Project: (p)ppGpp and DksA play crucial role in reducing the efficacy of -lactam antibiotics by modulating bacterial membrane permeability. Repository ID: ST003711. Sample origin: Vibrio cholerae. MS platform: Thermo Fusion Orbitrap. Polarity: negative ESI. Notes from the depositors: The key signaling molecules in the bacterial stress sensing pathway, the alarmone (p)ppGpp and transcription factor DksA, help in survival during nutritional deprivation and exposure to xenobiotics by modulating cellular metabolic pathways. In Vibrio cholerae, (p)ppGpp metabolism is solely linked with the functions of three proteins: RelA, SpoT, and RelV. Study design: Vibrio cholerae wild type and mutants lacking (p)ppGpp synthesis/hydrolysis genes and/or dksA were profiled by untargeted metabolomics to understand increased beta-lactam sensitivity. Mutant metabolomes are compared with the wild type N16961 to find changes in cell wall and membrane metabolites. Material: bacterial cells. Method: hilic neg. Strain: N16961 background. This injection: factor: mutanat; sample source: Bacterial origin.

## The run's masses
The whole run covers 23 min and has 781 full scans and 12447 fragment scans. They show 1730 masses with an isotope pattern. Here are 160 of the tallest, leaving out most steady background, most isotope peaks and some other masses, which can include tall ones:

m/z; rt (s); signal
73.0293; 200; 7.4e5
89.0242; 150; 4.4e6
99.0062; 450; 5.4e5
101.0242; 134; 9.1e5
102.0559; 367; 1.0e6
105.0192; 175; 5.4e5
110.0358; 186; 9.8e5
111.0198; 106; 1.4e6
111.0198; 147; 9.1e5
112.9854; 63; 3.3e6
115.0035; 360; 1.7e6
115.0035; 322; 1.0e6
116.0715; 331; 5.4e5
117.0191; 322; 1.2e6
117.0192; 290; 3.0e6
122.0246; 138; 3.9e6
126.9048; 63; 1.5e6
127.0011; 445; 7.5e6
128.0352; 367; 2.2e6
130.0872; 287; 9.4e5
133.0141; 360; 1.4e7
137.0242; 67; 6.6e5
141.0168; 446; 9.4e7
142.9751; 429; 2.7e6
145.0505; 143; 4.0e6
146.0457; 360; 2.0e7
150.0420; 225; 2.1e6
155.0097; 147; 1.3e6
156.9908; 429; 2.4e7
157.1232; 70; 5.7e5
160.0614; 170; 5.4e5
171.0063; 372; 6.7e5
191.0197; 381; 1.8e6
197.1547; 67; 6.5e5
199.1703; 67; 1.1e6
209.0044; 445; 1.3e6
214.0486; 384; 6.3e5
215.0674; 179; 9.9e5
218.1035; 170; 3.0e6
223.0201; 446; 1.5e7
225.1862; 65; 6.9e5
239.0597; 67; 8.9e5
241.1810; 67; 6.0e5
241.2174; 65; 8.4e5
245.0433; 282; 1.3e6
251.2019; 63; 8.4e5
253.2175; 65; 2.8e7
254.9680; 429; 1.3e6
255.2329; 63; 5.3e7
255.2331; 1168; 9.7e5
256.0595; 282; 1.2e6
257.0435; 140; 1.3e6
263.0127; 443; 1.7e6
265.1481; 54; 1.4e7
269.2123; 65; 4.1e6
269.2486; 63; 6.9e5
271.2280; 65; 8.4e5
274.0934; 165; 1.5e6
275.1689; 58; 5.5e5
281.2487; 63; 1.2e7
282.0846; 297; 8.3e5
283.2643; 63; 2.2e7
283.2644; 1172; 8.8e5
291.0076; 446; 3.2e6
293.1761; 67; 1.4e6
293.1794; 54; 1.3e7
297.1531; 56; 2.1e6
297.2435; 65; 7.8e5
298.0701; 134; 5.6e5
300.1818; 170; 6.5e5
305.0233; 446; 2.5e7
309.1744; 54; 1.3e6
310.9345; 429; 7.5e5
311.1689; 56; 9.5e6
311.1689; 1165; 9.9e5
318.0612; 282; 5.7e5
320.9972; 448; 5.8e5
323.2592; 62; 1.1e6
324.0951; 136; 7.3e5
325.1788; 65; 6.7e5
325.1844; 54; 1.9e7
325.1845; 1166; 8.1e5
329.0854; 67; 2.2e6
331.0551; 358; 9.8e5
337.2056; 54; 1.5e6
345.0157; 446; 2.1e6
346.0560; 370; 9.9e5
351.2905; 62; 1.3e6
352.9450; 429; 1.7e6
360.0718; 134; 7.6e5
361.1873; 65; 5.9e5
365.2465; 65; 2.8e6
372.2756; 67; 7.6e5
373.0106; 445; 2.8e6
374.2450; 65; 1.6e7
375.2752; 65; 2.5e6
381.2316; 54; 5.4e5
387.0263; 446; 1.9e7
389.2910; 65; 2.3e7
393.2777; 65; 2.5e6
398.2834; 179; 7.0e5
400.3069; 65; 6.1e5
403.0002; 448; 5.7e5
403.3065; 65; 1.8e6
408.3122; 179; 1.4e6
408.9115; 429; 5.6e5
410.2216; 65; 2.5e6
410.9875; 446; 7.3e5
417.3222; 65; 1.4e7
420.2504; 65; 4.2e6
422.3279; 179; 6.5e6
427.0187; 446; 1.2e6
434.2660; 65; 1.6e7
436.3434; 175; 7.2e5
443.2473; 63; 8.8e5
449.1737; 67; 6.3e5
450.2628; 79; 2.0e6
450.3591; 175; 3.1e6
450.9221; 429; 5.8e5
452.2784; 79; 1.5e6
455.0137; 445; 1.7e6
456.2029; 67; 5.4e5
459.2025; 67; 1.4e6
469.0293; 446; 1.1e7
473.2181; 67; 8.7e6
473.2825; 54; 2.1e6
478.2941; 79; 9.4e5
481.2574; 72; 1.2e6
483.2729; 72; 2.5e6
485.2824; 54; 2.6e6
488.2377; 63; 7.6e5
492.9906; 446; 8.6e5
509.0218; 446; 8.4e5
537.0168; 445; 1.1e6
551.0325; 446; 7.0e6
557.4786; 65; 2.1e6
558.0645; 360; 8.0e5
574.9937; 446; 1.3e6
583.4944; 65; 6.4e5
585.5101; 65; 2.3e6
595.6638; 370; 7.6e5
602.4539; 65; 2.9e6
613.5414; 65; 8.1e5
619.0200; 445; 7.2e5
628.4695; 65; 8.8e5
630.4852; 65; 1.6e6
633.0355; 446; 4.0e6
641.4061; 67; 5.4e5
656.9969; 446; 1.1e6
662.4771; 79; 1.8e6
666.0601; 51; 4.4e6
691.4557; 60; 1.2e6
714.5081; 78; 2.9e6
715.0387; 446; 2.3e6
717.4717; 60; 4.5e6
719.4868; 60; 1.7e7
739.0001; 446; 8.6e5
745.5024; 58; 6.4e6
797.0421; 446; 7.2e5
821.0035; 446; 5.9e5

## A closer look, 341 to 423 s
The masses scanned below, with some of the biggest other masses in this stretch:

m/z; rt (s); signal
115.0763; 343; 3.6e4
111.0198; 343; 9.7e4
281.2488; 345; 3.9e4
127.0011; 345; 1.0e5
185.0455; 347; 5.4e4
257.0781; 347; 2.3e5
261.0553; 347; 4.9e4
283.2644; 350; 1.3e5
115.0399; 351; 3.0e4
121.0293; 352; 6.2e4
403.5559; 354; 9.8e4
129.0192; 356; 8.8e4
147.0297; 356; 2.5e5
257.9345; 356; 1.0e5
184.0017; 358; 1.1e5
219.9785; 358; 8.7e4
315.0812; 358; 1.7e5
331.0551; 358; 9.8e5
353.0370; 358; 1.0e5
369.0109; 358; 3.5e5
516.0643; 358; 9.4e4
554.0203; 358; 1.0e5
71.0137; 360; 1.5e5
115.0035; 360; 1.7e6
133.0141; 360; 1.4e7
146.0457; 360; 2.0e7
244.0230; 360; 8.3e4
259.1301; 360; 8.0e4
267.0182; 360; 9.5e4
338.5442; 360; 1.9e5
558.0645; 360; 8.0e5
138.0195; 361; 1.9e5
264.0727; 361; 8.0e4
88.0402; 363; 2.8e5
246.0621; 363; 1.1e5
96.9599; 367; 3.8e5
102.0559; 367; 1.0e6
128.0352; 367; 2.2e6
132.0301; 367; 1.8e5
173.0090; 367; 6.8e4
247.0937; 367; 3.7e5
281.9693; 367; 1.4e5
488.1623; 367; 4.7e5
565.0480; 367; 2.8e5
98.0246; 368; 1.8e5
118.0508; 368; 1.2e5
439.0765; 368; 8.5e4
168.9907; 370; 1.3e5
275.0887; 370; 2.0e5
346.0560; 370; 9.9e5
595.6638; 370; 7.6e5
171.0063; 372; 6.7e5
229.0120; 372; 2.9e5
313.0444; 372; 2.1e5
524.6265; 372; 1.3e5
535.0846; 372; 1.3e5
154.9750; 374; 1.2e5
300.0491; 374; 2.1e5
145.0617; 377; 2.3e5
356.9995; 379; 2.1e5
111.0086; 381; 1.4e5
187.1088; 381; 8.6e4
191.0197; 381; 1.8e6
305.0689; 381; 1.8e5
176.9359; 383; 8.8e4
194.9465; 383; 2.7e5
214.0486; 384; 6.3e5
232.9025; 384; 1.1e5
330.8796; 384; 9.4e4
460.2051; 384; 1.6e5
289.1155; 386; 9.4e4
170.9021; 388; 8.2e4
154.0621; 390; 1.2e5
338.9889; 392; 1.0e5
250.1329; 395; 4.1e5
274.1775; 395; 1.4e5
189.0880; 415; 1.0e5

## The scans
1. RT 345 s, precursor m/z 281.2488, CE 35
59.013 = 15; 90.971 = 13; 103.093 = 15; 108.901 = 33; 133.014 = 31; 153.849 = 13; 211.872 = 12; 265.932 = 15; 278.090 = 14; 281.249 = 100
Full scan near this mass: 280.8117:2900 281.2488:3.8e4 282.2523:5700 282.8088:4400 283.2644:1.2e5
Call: Ion formula probably C18H33O2-. This scan alone may not settle the call. Some main peaks are unassigned, so the spectrum may be mixed.

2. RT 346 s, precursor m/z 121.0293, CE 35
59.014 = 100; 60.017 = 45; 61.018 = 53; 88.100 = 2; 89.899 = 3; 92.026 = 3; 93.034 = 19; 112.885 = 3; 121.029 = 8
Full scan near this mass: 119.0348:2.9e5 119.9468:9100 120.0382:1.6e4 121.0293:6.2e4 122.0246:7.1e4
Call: Ion C7H5O2-, likely [M-H]- of C7H6O2; structure open.

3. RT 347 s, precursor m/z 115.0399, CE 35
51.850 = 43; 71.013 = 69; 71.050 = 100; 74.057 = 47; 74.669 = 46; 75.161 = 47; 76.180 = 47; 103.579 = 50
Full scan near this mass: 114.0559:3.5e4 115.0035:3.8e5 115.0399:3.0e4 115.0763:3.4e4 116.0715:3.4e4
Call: Ion formula C5H7O3-; adduct and structure open. Some main peaks are unassigned, so the spectrum may be mixed. The spectrum may be mixed.

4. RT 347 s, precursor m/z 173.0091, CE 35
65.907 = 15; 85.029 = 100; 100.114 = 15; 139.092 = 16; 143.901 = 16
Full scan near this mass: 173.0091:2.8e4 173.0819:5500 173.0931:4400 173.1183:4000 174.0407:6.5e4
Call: Ion formula C6H5O6-; adduct and structure open. Likely class: Carboxylic acids and derivatives.

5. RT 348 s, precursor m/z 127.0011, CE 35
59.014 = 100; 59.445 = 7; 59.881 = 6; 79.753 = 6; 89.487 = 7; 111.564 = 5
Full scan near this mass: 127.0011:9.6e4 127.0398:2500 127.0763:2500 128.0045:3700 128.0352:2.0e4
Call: [M+Na-2H]- of C3H6O4; best candidate, uncertain: Glyceric acid, O=C(O)C(O)CO. This ion alone may not settle the call.

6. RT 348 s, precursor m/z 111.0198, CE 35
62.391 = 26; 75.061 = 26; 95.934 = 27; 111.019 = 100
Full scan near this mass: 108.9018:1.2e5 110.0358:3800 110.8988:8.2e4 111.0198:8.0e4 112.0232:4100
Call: Ion formula probably C4H3N2O2-. This scan alone may not settle the call. The spectrum may be mixed.

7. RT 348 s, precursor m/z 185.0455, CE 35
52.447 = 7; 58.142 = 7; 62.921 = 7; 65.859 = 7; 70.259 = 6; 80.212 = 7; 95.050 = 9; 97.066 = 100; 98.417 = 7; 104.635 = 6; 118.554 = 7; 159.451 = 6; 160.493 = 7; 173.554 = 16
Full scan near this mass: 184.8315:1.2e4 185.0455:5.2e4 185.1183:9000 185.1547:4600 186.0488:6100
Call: Ion C8H9O5-, likely [M-H]- of C8H10O5; structure open.

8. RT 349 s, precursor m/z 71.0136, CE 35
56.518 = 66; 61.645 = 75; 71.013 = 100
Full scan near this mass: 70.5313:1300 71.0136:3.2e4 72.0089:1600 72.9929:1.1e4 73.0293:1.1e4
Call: Ion formula C3H3O2-; adduct and structure open. May be an in-source fragment. Some main peaks are unassigned, so the spectrum may be mixed.

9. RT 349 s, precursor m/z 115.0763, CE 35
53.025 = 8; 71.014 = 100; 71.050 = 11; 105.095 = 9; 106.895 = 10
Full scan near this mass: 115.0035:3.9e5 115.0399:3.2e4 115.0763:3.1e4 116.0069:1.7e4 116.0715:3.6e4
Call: Ion formula probably C6H11O2-. The spectrum may be mixed.

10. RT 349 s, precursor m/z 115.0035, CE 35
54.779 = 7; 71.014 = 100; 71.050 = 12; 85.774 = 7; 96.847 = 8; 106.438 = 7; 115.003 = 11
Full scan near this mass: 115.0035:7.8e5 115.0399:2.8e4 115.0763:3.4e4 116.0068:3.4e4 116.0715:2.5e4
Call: Ion C4H3O4-, likely [M-H]- of C4H4O4; structure open. This scan alone may not settle the call.
Structure candidates for C4H4O4 [M-H]-, most likely first:
- Fumaric acid, O=C(O)C=CC(=O)O (29%)
- 2-oxooxetane-3-carboxylic acid, O=C(O)C1COC1=O (7%)
- 3-hydroxy-4-oxobut-2-enoic acid, O=CC(O)=CC(=O)O (4%)
- something else (60%)

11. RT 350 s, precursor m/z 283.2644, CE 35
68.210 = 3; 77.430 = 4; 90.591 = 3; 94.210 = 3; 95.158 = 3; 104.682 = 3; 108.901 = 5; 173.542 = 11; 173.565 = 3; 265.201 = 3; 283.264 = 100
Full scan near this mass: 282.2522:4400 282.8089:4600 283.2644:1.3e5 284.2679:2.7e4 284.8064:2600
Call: Ion formula probably C18H35O2-. This scan alone may not settle the call.

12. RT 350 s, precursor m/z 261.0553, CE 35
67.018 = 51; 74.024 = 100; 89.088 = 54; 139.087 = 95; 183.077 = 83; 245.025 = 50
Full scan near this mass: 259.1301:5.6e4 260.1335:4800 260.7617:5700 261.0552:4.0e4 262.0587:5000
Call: Ion formula probably C9H13N2O5S-. This scan alone may not settle the call.

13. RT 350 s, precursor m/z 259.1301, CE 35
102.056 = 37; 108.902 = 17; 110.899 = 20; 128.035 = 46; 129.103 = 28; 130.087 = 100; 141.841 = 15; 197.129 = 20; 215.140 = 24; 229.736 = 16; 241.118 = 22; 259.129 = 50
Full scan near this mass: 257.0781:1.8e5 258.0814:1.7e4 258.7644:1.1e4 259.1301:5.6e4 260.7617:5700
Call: Assigned ions: 241.118 C11H17N2O4-, 215.140 C10H19N2O3-, 130.087 C6H12NO2-, 129.103 C6H13N2O-, 128.035 C5H6NO3-, 102.056 C4H8NO2-. [M-H]- of C11H20N2O5; a weak lead is Leu-Glu, CC(C)CC(N)C(=O)NC(CCC(=O)O)C(=O)O or something close to it. Likely class: Carboxylic acids and derivatives.
Structure candidates for C11H20N2O5 [M-H]-, most likely first:
- Leu-Glu, CC(C)CC(N)C(=O)NC(CCC(=O)O)C(=O)O (10%)
- Isoleucylglutamate, CCC(C)C(N)C(=O)NC(CCC(=O)O)C(=O)O (7%)
- something else (83%)

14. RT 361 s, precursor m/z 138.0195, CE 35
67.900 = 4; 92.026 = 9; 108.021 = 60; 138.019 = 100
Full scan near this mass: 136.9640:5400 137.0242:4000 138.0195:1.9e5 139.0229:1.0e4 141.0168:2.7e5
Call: Ion C6H4NO3-, likely [M-H]- of C6H5NO3; structure open.

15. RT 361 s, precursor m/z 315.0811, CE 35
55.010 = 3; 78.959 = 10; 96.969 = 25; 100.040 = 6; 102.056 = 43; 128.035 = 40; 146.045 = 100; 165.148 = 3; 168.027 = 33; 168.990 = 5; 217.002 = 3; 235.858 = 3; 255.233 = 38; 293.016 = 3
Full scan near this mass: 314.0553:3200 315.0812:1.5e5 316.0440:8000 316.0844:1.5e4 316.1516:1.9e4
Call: Ion formula C10H16N2NaO8-; adduct and structure open. Likely class: Carboxylic acids and derivatives. This ion alone may not settle the call.

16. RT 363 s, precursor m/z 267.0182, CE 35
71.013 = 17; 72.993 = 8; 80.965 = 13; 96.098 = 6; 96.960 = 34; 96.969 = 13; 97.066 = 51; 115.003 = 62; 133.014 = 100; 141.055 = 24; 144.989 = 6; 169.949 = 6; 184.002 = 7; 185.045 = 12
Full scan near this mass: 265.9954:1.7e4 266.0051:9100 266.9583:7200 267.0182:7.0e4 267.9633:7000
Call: Level 4: C8H12O8S | [M-H]-.

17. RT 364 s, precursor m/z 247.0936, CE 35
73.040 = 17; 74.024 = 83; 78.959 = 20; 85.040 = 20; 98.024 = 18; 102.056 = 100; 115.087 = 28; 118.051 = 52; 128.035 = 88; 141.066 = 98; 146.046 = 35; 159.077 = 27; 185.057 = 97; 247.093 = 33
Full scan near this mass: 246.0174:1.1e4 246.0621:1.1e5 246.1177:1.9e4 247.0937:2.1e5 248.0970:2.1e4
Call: Fragments: 185.057 C7H9N2O4-, 141.066 C6H9N2O2-, 102.056 C4H8NO2-. Ion C9H15N2O6-, likely [M-H]- of C9H16N2O6; structure open. Likely class: Carboxylic acids and derivatives.
Structure candidates for C9H16N2O6 [M-H]-, most likely first:
- Thr-Glu, CC(O)C(N)C(=O)NC(CCC(=O)O)C(=O)O (18%)
- Glu-Thr, CC(O)C(NC(=O)C(N)CCC(=O)O)C(=O)O (12%)
- something else (70%)

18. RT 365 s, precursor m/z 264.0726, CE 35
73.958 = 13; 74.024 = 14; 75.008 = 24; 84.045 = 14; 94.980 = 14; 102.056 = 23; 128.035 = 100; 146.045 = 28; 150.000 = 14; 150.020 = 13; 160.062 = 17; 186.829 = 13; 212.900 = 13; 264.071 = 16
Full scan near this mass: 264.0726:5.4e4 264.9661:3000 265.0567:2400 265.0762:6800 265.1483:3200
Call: Ion C9H14NO8-, likely [M-H]- of C9H15NO8; structure open.
Structure candidates for C9H15NO8 [M-H]-, most likely first:
- O=C(O)CCC(NC(=O)C(O)C(O)CO)C(=O)O (in silico) (14%)
- something else (86%)

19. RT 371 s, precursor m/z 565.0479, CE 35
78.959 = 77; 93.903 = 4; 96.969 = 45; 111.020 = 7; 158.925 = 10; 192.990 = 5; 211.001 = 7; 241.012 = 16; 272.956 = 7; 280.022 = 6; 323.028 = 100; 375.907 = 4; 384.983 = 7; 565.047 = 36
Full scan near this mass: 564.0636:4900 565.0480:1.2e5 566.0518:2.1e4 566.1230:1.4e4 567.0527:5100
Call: C15H24N2O17P2, seen as [M-H]-. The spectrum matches Uridine diphosphate glucose, O=c1nc(O)ccn1C1OC(COP(=O)(O)OP(=O)(O)OC2OC(CO)C(O)C(O)C2O)C(O)C1O (MSI level 2). No standard was run, so an isomer is possible.

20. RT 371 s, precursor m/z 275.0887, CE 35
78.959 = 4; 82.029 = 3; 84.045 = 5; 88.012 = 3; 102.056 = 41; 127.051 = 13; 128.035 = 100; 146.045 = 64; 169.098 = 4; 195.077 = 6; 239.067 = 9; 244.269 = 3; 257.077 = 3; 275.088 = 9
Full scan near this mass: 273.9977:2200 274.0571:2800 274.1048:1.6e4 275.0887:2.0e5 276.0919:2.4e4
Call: Ion formula C10H15N2O7-; adduct and structure open. Likely class: Carboxylic acids and derivatives.

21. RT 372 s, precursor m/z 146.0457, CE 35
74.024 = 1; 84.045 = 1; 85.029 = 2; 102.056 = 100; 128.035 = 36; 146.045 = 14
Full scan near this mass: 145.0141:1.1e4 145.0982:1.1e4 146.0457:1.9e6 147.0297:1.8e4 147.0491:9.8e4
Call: Fragments: 128.035 C5H6NO3-, 102.056 C4H8NO2-. Ion formula C5H8NO4-; adduct and structure open. Likely class: Carboxylic acids and derivatives.

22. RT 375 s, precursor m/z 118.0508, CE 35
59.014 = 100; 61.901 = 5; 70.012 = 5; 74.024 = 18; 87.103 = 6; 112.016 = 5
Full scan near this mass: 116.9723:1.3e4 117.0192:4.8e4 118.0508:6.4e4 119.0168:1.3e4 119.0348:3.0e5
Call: Elutes with scan 17, whose fragments include this mass, so it may be a piece formed before the scan. Going by this scan only: Ion formula C4H8NO3-; adduct and structure open.

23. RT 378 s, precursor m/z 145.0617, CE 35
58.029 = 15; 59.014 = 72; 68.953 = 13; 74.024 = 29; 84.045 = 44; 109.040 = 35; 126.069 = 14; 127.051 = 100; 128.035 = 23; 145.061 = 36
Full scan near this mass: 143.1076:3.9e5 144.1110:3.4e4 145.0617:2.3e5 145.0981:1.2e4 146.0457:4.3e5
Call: Ion C5H9N2O3-, likely [M-H]- of C5H10N2O3; structure open.
Structure candidates for C5H10N2O3 [M-H]-, most likely first:
- Glutamine, NC(=O)CCC(N)C(=O)O (32%)
- 4,4-diamino-5-oxopentanoic acid, NC(N)(C=O)CCC(=O)O (3%)
- something else (65%)

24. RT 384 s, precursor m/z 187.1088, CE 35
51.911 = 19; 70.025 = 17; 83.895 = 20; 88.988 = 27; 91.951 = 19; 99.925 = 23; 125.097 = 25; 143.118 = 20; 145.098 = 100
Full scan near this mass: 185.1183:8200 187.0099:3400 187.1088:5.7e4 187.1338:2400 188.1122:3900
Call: Fragments: 145.098 C6H13N2O2-, 143.118 C7H15N2O-. [M-H]- of C8H16N2O3; best candidate, uncertain: N-alpha-acetyllysine, CC(=O)NC(CCCCN)C(=O)O.

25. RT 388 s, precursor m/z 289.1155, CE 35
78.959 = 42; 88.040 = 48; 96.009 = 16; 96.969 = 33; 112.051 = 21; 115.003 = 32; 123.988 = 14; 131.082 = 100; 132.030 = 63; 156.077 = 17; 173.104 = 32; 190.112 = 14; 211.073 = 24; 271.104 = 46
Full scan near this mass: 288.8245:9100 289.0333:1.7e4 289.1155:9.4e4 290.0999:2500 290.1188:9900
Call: Likely Argininosuccinic acid, N=C(NCCCC(N)C(=O)O)NC(CC(=O)O)C(=O)O (C10H18N4O6, [M-H]-).
Structure candidates for C10H18N4O6 [M-H]-, most likely first:
- Argininosuccinic acid, N=C(NCCCC(N)C(=O)O)NC(CC(=O)O)C(=O)O (79%)
- NC(N)=NCCCC(NC(CC(=O)O)C(=O)O)C(=O)O (3%)
- something else (18%)

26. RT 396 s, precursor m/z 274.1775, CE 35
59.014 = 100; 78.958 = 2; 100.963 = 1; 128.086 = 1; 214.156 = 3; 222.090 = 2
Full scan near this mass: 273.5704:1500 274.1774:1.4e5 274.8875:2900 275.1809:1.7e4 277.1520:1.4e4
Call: Ion formula C12H24N3O4-; adduct and structure open.

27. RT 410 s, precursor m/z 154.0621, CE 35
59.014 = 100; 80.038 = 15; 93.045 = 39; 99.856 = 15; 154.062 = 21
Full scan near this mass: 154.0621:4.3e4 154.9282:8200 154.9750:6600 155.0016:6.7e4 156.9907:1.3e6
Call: Assigned product ions: 93.045 C5H5N2-, 59.014 C2H3O2-. [M-H]- of C6H9N3O2; best candidate, uncertain: histidine, NC(Cc1c[nH]cn1)C(=O)O. Likely class: Carboxylic acids and derivatives.
Structure candidates for C6H9N3O2 [M-H]-, most likely first:
- histidine, NC(Cc1c[nH]cn1)C(=O)O (67%)
- NC(Cc1cn2n1C2)C(=O)O (9%)
- 2-amino-3-(4H-pyrazol-3-yl)propanoic acid, NC(CC1=NN=CC1)C(=O)O (3%)
- something else (21%)

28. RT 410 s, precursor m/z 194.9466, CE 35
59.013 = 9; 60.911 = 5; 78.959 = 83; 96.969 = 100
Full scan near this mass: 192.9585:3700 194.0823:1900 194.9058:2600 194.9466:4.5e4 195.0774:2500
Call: Probably not a sample metabolite as such: salt cluster ion, C2H5O6PK-.

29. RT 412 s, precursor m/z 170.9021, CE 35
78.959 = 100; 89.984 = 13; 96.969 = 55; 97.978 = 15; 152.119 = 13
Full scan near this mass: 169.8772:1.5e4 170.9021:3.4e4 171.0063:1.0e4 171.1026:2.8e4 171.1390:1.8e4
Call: Likely inorganic or metal-containing ion. The spectrum may be mixed.

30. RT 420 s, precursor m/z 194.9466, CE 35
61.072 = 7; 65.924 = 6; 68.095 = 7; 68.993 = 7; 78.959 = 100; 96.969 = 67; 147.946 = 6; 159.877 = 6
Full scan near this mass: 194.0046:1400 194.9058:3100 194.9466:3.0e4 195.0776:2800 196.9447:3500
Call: Probably not a sample metabolite as such: salt cluster ion, C2H5O6PK-.

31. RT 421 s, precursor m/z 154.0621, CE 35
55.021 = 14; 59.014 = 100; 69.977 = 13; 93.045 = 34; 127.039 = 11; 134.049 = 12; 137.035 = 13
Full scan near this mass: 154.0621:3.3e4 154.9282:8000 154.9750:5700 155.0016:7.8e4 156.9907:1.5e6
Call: Best structure, with high confidence: histidine, NC(Cc1c[nH]cn1)C(=O)O (C6H9N3O2, [M-H]-). Likely class: Carboxylic acids and derivatives.
Structure candidates for C6H9N3O2 [M-H]-, most likely first:
- histidine, NC(Cc1c[nH]cn1)C(=O)O (91%)
- something else (9%)

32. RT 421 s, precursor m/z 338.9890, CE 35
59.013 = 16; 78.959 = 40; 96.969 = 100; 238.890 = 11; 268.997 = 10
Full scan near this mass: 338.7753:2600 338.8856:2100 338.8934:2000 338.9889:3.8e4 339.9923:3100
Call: Fragments: 96.969 H2O4P-, 78.959 O3P-. Ion C6H13O12P2-, likely [M-H]- of C6H14O12P2; structure open. Likely class: Organooxygen compounds.
Structure candidates for C6H14O12P2 [M-H]-, most likely first:
- 1,6-di-O-phosphono-fructose, O=C(COP(=O)(O)O)C(O)C(O)C(O)COP(=O)(O)O (23%)
- Fosfructose, O=P(O)(O)OCC1OC(O)(COP(=O)(O)O)C(O)C1O (11%)
- Glucose-1,6-diphosphate, O=P(O)(O)OCC1OC(OP(=O)(O)O)C(O)C(O)C1O (9%)
- Fructose 2,6-bisphosphate, O=P(O)(O)OCC1OC(CO)(OP(=O)(O)O)C(O)C1O (5%)
- something else (52%)

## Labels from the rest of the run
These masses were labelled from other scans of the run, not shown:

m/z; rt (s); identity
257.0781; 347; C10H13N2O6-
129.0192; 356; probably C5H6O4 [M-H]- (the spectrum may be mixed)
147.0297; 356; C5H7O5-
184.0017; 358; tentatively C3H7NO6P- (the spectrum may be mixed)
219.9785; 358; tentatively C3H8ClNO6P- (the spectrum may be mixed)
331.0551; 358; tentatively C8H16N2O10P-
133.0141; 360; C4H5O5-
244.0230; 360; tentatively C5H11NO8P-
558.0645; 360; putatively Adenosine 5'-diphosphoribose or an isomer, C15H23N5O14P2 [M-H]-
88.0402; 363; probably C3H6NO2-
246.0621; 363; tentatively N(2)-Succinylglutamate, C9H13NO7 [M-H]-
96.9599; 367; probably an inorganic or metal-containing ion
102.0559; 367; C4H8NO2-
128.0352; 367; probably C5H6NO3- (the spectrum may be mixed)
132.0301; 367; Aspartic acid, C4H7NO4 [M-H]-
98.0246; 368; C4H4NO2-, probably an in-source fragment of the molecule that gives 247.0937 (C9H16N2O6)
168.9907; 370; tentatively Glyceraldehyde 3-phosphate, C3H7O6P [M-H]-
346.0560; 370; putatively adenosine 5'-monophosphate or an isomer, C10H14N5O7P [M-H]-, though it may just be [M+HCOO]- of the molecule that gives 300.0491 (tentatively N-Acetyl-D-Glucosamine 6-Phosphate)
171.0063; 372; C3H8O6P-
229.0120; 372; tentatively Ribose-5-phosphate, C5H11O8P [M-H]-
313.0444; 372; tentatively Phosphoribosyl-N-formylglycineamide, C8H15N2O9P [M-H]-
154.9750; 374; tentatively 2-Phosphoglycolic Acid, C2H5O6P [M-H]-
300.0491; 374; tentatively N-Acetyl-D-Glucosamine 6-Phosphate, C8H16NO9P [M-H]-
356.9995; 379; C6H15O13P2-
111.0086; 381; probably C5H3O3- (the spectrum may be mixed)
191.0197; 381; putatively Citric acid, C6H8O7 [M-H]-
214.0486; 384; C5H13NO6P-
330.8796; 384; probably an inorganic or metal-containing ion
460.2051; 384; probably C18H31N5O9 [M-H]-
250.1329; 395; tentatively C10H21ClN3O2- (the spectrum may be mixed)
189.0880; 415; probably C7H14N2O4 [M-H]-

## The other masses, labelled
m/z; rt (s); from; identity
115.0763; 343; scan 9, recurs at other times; tentatively C6H11O2- (the spectrum may be mixed) (perhaps background, or a peak's tail)
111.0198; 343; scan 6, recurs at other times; tentatively C4H3N2O2- (the spectrum may be mixed) (perhaps background, or a peak's tail)
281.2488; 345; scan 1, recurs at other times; tentatively C18H33O2- (the spectrum may be mixed) (perhaps background, or a peak's tail)
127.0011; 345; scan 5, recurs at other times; tentatively Glyceric acid, C3H6O4 [M+Na-2H]- (perhaps background, or a peak's tail)
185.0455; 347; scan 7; probably C8H10O5 [M-H]-
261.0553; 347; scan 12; tentatively C9H13N2O5S-
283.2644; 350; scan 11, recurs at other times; tentatively C18H35O2- (perhaps background, or a peak's tail)
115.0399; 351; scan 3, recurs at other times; probably C5H7O3- (the spectrum may be mixed) (perhaps background, or a peak's tail)
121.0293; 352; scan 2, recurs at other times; probably C7H6O2 [M-H]- (perhaps background, or a peak's tail)
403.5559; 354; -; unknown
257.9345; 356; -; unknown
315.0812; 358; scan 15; probably C10H16N2NaO8-
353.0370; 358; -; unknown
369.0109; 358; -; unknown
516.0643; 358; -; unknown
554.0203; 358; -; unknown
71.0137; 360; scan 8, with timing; C3H3O2-, probably an in-source fragment of the molecule that gives 267.0182 (C8H12O8S)
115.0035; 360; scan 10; probably C4H4O4 [M-H]-
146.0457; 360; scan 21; C5H8NO4-
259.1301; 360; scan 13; tentatively Leu-Glu or an isomer, C11H20N2O5 [M-H]-
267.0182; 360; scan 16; probably C8H12O8S [M-H]-
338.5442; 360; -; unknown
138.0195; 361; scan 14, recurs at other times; probably C6H5NO3 [M-H]- (perhaps background, or a peak's tail)
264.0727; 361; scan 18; probably C9H15NO8 [M-H]-
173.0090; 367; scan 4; C6H5O6-
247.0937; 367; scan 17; probably C9H16N2O6 [M-H]-
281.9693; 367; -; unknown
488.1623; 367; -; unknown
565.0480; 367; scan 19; putatively Uridine diphosphate glucose or an isomer, C15H24N2O17P2 [M-H]-
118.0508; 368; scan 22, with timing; C4H8NO3-, probably an in-source fragment of the molecule that gives 247.0937 (C9H16N2O6)
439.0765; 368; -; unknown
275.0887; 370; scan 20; C10H15N2O7-
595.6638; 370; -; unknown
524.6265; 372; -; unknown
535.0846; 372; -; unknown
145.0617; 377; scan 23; probably C5H10N2O3 [M-H]-
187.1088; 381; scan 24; tentatively N-alpha-acetyllysine, C8H16N2O3 [M-H]-
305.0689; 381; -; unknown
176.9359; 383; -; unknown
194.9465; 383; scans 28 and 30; probably a salt cluster ion
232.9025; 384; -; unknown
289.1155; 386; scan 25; likely Argininosuccinic acid, C10H18N4O6 [M-H]-
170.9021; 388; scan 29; probably an inorganic or metal-containing ion
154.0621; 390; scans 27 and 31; histidine, C6H9N3O2 [M-H]-
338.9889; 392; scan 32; probably C6H14O12P2 [M-H]-
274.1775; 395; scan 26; C12H24N3O4-

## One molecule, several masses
- At 360 s, 2 masses probably come from one molecule, C8H12O8S: 267.0182 [M-H]- and 71.0137 fragment.
- At 367 s, 3 masses probably come from one molecule, C9H16N2O6: 247.0937 [M-H]-, 98.0246 fragment and 118.0508 fragment.